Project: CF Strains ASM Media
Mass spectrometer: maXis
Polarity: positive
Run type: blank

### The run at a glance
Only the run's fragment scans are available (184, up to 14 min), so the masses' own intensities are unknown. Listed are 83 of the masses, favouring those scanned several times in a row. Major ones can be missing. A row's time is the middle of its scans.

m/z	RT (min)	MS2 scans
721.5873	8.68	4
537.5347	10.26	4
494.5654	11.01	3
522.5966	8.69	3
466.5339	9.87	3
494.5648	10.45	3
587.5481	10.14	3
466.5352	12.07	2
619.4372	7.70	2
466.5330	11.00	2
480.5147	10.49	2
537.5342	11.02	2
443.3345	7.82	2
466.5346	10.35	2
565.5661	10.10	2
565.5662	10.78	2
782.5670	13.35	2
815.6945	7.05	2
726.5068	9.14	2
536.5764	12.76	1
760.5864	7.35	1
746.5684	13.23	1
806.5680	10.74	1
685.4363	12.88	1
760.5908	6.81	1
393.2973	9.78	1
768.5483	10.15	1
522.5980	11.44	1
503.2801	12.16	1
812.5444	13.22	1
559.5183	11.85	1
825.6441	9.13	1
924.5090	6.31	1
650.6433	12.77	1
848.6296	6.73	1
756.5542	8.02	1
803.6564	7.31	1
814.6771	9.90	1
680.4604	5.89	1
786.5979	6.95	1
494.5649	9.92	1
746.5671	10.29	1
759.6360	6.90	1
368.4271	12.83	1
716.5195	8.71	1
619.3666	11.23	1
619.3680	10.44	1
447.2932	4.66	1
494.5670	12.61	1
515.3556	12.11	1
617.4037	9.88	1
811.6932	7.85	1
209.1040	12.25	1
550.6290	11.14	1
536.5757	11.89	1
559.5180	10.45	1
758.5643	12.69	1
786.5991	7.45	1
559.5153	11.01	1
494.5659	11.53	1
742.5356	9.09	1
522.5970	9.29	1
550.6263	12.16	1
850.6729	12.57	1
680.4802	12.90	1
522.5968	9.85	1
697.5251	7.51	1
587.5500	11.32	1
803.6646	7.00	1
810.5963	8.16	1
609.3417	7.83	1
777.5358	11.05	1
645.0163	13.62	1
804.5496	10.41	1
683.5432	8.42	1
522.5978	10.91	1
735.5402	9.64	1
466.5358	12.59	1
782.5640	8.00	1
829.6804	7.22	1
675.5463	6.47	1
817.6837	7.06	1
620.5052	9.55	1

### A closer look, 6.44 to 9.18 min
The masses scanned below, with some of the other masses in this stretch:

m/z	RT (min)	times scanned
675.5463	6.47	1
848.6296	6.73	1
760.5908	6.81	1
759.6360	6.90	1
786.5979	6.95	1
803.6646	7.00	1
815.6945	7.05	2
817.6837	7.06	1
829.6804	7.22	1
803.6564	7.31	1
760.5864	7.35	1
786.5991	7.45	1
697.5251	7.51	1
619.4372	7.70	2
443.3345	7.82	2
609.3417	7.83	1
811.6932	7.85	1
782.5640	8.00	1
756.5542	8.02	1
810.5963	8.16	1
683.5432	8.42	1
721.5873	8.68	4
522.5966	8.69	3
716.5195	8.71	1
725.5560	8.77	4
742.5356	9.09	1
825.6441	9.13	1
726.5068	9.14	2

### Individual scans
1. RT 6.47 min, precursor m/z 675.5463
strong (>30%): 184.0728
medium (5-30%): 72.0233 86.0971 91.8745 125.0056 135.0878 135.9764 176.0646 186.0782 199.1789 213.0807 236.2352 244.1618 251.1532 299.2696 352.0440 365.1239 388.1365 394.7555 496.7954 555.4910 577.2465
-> Level 3: SM 32:1;O2 | C37H75N2O6P | [M+H]+.
Assigned peaks: 86.0971 C5H12N+ | 199.1789 C11H23N2O+ | 299.2696 C17H35N2O2+

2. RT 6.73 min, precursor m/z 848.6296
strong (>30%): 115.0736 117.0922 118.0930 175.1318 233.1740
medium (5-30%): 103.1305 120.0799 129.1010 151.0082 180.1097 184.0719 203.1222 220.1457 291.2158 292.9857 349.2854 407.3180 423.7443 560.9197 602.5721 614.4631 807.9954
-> By mass alone: 117.0922 C6H13O2+.

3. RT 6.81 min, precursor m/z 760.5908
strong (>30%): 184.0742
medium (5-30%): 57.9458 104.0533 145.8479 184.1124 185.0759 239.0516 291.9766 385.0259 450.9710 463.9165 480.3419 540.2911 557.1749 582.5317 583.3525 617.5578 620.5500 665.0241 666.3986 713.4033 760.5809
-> The ion is C42H83NO8P+. This scan alone may not settle the call.

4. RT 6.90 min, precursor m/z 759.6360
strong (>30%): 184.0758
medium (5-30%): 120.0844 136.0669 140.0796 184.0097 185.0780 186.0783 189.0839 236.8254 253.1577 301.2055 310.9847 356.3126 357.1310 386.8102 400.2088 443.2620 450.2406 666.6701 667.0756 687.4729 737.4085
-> Likely the lipid SM 38:1;O2 (C43H87N2O6P, [M+H]+). (p = 0.74)

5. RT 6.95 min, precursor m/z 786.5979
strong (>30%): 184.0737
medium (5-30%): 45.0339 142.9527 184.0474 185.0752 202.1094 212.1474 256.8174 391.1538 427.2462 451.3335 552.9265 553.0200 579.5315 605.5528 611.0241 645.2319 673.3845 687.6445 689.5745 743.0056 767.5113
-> [M+H]+ of PC 36:2, C44H84NO8P (rule-based lipid annotation).
Assigned peaks: 45.0339 C2H5O+ | 142.9527 C4O4P+ | 451.3335 C27H48O3P+ | 605.5528 C39H73O4+

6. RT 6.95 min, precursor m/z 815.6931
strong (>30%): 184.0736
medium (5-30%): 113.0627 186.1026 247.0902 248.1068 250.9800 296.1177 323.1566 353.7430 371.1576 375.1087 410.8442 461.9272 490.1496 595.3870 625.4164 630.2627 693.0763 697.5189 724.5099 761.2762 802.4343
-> Ion formula probably C47H96N2O6P+. This scan alone may not settle the call.

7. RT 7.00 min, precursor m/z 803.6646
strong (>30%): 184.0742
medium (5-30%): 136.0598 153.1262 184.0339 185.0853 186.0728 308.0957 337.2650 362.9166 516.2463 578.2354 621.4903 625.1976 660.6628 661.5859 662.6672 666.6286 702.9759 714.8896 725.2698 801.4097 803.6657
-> Tentatively the lipid SM 40:0;O4 (C45H93N2O8P, [M+H-H2O]+). (p = 0.57).
Assigned peaks: 136.0598 C4H10NO4+ | 153.1262 C10H17O+ | 621.4903 C34H70O7P+ | 803.6657 C45H92N2O7P+ precursor

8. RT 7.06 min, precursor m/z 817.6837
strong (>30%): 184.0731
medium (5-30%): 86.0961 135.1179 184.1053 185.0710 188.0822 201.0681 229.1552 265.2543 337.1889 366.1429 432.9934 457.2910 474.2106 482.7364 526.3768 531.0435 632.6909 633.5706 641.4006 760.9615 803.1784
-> Tentatively the lipid PC O-38:2 (C46H90NO7P, [M+NH4]+). This scan alone may not settle the call. (p = 0.69).
Assigned peaks: 86.0961 C5H12N+ | 135.1179 C10H15+ | 185.0710 C11H9N2O+ | 201.0681 C9H14O3P+ | 229.1552 C11H21N2O3+ | 265.2543 C18H33O+

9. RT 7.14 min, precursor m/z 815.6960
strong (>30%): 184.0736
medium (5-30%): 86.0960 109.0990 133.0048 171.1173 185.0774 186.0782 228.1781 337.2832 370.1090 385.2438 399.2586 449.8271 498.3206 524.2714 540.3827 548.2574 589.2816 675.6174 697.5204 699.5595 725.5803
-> Lipid: SM 42:1;O2 (C47H95N2O6P, [M+H]+).
Assigned peaks: 86.0960 C5H12N+ | 133.0048 C4H6O3P+ | 171.1173 C13H15+ | 337.2832 C20H37N2O2+

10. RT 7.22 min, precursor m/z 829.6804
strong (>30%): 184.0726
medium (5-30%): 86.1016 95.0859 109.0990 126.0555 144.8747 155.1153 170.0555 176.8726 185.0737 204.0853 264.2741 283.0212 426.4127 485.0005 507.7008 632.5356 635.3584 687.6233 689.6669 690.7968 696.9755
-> Ion formula probably C47H94N2O7P+. (p = 0.79).
Assigned peaks: 95.0859 C7H11+ | 126.0555 C6H8NO2+ | 426.4127 C30H52N+ | 632.5356 C36H75NO5P+

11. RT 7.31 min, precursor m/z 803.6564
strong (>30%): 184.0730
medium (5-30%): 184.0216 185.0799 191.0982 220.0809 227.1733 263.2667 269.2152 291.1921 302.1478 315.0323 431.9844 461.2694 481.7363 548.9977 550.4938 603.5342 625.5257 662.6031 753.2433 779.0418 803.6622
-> Ion formula probably C45H92N2O7P+.
Assigned peaks: 185.0799 C9H13O4+ | 550.4938 C31H69NO4P+ | 625.5257 C33H74N2O6P+

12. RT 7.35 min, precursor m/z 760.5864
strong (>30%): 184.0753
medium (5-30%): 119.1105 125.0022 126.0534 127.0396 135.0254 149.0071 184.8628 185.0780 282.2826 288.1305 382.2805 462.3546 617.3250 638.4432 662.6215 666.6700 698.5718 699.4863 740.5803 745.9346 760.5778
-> Lipid: PC 34:1 (C42H82NO8P, [M+H]+). Only the total of carbons and double bonds is known.
Assigned peaks: 127.0396 C6H7O3+ | 760.5778 C42H83NO8P+ precursor

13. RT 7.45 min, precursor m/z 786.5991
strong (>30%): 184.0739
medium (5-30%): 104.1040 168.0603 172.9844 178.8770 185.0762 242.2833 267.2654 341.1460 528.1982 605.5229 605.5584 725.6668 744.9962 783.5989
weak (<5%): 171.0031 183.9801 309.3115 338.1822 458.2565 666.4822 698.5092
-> Level 3: PC 36:2 | C44H84NO8P | [M+H]+.
Assigned peaks: 172.9844 C2H6O7P+ | 242.2833 C16H36N+ | 605.5584 C36H78O4P+ | 698.5092 C39H73NO7P+ (C5H12O lost)

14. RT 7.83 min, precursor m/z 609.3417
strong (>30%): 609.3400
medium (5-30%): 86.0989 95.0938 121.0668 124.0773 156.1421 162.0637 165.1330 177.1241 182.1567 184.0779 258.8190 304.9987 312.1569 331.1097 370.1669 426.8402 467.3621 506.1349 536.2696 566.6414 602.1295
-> Ion formula probably C34H50NaO8+. This ion alone may not settle the call.

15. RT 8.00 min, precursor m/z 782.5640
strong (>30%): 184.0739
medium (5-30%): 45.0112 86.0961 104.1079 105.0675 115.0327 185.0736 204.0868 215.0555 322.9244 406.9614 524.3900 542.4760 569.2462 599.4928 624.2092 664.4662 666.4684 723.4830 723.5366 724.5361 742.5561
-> Tentatively the lipid PC 36:4 (C44H80NO8P, [M+H]+). This scan alone may not settle the call. (p = 0.68).
Assigned peaks: 86.0961 C5H12N+ | 104.1079 C5H14NO+ | 204.0868 C8H14NO5+ | 524.3900 C30H55NO4P+ | 542.4760 C32H64NO5+ | 664.4662 C38H67NO6P+ | 666.4684 C41H65NO4P+ | 723.5366 C42H76O7P+ (C2H5NO lost)

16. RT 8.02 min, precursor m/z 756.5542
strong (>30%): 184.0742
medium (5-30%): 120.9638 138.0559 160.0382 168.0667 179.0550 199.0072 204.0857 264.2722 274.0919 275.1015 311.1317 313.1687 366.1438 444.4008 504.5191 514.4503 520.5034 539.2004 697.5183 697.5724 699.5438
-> Likely the lipid PC 34:3 (C42H78NO8P, [M+H]+). (p = 0.74).
Assigned peaks: 138.0559 C7H8NO2+ | 168.0667 C8H10NO3+ | 204.0857 C8H14NO5+ | 697.5183 C40H74O7P+ (C2H5NO lost)

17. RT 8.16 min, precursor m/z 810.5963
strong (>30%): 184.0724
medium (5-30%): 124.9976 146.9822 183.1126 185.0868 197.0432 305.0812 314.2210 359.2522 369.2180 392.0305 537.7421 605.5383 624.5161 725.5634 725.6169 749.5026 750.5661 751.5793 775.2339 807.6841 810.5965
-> Tentatively the lipid PC 38:4 (C46H84NO8P, [M+H]+).

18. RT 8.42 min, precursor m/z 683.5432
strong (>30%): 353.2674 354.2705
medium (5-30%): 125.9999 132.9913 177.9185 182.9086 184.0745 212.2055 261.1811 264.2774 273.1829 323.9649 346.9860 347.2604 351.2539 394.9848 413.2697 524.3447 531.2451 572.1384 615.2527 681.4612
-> The ion is C38H76NaO8+. This scan alone may not settle the call. (p = 0.91).
Assigned peaks: 347.2604 C22H35O3+ | 351.2539 C21H35O4+

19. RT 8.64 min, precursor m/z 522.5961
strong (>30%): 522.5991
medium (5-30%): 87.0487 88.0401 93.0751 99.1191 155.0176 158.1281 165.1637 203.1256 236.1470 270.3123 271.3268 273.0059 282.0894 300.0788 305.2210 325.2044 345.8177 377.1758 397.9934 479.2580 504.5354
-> Ion formula probably C36H76N+. This scan alone may not settle the call.

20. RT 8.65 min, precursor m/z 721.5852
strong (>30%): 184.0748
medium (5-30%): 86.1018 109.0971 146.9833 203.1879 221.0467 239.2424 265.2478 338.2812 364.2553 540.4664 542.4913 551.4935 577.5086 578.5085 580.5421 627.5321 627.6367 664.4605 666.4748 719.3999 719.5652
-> Ion formula probably C39H82N2O7P+. (p = 0.57).
Assigned peaks: 146.9833 C4H4O4P+ | 338.2812 C17H41NO3P+ | 542.4913 C36H64NO2+ | 551.4935 C30H68N2O4P+

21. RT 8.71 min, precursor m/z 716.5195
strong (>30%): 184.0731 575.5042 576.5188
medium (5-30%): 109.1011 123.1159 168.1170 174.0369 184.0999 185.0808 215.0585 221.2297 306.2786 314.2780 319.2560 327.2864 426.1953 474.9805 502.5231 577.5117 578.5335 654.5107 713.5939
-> The ion is C39H75NO8P+. (p = 0.92). Likely class: Glycerophospholipids.
Assigned peaks: 109.1011 C8H13+ | 123.1159 C9H15+ | 185.0808 C9H13O4+ | 306.2786 C20H36NO+ | 575.5042 C37H67O4+

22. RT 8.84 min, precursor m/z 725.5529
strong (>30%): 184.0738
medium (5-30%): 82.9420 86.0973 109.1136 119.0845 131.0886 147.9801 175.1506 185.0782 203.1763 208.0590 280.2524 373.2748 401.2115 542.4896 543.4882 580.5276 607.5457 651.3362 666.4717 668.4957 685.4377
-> Ion formula probably C41H78N2O6P+. This scan alone may not settle the call. (p = 0.65).
Assigned peaks: 86.0973 C5H12N+ | 119.0845 C9H11+ | 147.9801 C3H3NO4P+ | 203.1763 C10H23N2O2+ | 401.2115 C20H34O6P+

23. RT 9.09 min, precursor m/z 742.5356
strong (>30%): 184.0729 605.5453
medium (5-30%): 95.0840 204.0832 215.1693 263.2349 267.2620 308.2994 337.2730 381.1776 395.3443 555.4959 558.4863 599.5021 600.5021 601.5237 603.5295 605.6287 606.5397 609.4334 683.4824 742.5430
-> Ion formula probably C41H77NO8P+. (p = 0.81). Likely class: Glycerophospholipids.
Assigned peaks: 263.2349 C18H31O+ | 337.2730 C21H37O3+ | 555.4959 C34H67O5+ | 558.4863 C36H64NO3+ | 599.5021 C39H67O4+ | 600.5021 C38H66NO4+ | 601.5237 C39H69O4+ | 742.5430 C41H77NO8P+ precursor

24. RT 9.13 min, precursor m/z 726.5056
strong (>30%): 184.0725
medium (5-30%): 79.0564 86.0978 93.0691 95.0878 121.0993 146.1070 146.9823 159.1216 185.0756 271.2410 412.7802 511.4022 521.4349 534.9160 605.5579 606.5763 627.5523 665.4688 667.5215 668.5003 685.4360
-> Ion formula probably C40H73NO8P+.

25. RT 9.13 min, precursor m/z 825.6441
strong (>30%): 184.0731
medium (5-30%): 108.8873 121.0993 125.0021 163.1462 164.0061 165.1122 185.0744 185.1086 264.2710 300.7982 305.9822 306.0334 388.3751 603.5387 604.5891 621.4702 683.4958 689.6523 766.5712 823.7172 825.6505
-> Ion formula probably C47H90N2O7P+.
Assigned peaks: 165.1122 C7H17O4+ | 683.4958 C39H72O7P+ | 766.5712 C44H81NO7P+ (C3H9N lost) | 825.6505 C47H90N2O7P+ precursor

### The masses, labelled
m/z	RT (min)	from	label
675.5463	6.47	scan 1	SM 32:1;O2, C37H75N2O6P [M+H]+
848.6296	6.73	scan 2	unlabelled
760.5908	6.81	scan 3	probably C42H83NO8P+
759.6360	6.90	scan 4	likely SM 38:1;O2, C43H87N2O6P [M+H]+
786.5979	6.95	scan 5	PC 36:2, C44H84NO8P [M+H]+
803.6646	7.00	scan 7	tentatively SM 40:0;O4, C45H93N2O8P [M+H-H2O]+
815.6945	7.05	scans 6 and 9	SM 42:1;O2, C47H95N2O6P [M+H]+
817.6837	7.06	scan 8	tentatively PC O-38:2, C46H90NO7P [M+NH4]+
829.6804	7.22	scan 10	tentatively C47H94N2O7P+
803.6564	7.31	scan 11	tentatively C45H92N2O7P+
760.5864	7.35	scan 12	PC 34:1, C42H82NO8P [M+H]+
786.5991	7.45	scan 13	PC 36:2, C44H84NO8P [M+H]+
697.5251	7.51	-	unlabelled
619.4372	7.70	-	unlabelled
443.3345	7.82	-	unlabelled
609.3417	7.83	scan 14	tentatively C34H50NaO8+
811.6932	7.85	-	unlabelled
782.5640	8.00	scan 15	tentatively PC 36:4, C44H80NO8P [M+H]+
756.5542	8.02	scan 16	likely PC 34:3, C42H78NO8P [M+H]+
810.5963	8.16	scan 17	tentatively PC 38:4, C46H84NO8P [M+H]+
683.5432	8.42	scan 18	probably C38H76NaO8+
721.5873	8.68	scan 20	tentatively C39H82N2O7P+
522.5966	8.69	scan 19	tentatively C36H76N+
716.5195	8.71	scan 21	C39H75NO8P+
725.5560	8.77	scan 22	tentatively C41H78N2O6P+
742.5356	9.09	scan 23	tentatively C41H77NO8P+
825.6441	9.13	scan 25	tentatively C47H90N2O7P+
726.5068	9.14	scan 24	tentatively C40H73NO8P+